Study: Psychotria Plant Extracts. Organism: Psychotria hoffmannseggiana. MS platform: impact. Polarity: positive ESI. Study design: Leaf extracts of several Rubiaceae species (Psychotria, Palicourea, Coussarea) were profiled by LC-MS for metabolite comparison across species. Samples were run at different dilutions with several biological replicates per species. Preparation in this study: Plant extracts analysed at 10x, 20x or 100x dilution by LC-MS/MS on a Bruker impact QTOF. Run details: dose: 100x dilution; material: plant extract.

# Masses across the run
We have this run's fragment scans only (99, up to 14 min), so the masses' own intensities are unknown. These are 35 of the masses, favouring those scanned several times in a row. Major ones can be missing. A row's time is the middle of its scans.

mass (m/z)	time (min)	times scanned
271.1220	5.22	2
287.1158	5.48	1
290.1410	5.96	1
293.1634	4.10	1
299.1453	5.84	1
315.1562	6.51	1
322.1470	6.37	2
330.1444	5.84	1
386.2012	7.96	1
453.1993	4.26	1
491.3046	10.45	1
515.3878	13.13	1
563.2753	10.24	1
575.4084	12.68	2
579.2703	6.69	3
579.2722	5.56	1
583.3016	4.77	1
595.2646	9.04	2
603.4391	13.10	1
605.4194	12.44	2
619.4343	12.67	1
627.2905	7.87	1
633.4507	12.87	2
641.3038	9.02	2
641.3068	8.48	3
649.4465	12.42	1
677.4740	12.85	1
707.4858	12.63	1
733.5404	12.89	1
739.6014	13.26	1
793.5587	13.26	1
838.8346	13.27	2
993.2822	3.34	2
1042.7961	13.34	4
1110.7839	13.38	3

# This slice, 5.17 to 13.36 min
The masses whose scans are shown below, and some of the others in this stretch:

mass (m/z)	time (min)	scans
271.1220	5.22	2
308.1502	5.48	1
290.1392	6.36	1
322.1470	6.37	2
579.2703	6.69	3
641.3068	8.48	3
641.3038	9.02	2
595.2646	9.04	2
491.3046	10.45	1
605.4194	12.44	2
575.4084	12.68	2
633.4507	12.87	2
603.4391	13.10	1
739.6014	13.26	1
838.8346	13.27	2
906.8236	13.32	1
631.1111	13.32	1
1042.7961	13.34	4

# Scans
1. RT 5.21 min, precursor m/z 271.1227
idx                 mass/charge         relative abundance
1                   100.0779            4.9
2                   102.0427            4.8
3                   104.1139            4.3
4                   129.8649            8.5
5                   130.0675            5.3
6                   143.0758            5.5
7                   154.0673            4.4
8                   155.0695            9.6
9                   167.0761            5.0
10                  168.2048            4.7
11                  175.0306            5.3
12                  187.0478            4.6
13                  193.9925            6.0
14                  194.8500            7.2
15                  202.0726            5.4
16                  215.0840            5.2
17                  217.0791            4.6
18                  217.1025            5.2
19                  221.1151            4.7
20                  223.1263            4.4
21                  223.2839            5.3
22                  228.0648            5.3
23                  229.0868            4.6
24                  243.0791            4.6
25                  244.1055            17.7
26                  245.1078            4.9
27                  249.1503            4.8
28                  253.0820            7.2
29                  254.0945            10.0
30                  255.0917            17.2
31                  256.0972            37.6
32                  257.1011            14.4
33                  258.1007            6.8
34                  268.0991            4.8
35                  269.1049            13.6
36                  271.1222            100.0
The ion is C19H15N2+. This scan alone may not settle the call.

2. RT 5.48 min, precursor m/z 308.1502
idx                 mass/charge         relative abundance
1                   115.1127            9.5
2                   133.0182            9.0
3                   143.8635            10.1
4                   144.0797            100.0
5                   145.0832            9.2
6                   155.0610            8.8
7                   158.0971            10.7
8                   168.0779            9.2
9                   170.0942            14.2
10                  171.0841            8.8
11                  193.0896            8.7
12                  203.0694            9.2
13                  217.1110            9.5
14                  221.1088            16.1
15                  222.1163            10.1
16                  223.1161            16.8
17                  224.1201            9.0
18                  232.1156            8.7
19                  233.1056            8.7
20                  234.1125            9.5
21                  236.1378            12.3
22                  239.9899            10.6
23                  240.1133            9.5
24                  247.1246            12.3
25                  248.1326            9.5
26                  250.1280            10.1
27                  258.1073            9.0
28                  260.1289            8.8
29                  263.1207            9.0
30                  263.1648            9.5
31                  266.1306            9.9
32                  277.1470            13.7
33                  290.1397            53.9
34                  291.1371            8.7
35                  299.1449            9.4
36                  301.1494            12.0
Ion formula probably C16H22NO5+.

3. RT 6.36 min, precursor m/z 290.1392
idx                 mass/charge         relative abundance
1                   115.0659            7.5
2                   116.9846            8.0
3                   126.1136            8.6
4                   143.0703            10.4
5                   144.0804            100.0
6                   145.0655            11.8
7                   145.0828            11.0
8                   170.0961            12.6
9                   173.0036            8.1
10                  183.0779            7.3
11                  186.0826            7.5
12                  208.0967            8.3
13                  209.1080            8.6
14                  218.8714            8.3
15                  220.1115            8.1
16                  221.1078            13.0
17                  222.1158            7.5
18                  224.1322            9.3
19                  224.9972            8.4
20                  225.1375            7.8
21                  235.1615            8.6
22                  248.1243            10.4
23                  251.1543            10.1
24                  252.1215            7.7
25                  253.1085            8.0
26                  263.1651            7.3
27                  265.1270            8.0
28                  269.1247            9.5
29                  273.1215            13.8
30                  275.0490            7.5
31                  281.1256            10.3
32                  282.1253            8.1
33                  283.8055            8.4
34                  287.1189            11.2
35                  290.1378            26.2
Ion formula probably C16H20NO4+. (p = 0.61).
Fragment ions: 290.1378: C16H20NO4+ (precursor); 208.0967: C11H14NO3+ loss of C5H6O; 170.0961: C12H12N+; 145.0655: C10H9O+; 143.0703: C7H11O3+

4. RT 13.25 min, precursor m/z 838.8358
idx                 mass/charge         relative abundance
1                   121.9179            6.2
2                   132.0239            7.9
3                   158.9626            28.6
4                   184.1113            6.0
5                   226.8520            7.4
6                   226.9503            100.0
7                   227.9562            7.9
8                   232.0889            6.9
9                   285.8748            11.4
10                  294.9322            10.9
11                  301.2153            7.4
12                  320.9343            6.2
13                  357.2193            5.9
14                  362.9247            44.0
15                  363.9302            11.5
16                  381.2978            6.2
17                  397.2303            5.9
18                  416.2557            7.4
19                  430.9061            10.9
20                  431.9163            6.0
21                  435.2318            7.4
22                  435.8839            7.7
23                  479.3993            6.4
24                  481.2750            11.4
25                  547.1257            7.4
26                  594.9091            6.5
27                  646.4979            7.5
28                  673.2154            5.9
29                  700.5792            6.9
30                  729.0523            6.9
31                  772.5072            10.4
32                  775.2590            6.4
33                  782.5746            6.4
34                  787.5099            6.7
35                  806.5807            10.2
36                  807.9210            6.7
Likely salt cluster ion. This scan alone may not settle the call. (p = 0.70)

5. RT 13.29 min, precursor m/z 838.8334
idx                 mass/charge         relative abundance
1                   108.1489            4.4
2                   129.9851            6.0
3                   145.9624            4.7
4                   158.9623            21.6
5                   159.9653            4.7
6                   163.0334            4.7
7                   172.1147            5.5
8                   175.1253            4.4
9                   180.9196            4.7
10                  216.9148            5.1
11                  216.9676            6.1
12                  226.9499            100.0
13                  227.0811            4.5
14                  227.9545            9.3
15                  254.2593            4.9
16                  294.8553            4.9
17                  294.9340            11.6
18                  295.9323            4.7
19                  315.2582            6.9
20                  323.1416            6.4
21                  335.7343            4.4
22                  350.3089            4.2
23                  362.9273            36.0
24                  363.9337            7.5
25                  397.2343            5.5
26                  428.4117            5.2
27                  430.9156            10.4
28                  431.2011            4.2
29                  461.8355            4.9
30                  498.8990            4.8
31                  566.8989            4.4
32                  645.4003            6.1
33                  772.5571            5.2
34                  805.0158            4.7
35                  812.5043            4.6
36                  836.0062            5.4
Likely salt cluster ion. This scan alone may not settle the call. (p = 0.72)

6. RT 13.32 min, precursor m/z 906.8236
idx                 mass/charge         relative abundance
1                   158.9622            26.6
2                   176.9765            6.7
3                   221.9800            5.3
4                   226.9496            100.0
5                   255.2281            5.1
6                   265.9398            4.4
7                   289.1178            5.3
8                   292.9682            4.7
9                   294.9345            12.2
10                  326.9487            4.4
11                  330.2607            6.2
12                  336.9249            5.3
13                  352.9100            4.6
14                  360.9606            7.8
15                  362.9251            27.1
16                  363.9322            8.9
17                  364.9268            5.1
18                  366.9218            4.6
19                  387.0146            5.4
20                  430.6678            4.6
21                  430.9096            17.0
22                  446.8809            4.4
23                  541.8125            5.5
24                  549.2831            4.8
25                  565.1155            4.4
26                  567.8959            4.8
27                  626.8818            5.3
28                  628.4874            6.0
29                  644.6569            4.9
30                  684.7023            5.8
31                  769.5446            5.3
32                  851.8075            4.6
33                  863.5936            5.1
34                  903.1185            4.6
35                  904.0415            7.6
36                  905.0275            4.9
Likely salt cluster ion. This scan alone may not settle the call. (p = 0.86)

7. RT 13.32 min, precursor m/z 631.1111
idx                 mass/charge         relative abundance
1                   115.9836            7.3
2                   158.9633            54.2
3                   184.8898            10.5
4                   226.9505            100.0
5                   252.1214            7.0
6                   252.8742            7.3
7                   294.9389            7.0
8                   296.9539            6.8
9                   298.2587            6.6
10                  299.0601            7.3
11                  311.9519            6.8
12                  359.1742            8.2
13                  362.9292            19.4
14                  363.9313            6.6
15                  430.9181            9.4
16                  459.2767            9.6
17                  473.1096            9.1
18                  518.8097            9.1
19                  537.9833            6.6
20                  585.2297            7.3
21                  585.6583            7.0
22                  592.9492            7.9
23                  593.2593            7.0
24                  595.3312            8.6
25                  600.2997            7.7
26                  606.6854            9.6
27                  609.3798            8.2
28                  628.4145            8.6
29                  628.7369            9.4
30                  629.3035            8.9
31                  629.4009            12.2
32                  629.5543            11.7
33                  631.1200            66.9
Likely inorganic or metal-containing ion. (p = 0.65)

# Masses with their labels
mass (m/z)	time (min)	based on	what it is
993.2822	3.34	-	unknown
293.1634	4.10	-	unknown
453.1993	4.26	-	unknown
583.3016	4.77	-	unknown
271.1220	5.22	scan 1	probably C19H15N2+
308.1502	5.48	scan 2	tentatively C16H22NO5+
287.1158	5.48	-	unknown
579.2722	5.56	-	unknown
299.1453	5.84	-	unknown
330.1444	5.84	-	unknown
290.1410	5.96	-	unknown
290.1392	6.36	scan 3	tentatively C16H20NO4+
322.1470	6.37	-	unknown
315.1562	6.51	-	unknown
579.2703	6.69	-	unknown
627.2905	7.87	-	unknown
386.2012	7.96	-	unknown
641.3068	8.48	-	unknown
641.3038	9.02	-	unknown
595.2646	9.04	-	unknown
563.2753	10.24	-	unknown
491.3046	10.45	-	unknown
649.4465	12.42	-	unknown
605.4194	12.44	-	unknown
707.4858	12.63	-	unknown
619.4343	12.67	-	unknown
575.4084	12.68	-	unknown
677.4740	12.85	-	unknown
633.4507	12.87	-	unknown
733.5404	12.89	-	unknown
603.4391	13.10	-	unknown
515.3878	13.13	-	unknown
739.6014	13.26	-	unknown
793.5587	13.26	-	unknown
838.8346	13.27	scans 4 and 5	probably a salt cluster ion
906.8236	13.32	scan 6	probably a salt cluster ion
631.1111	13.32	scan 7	probably an inorganic or metal-containing ion
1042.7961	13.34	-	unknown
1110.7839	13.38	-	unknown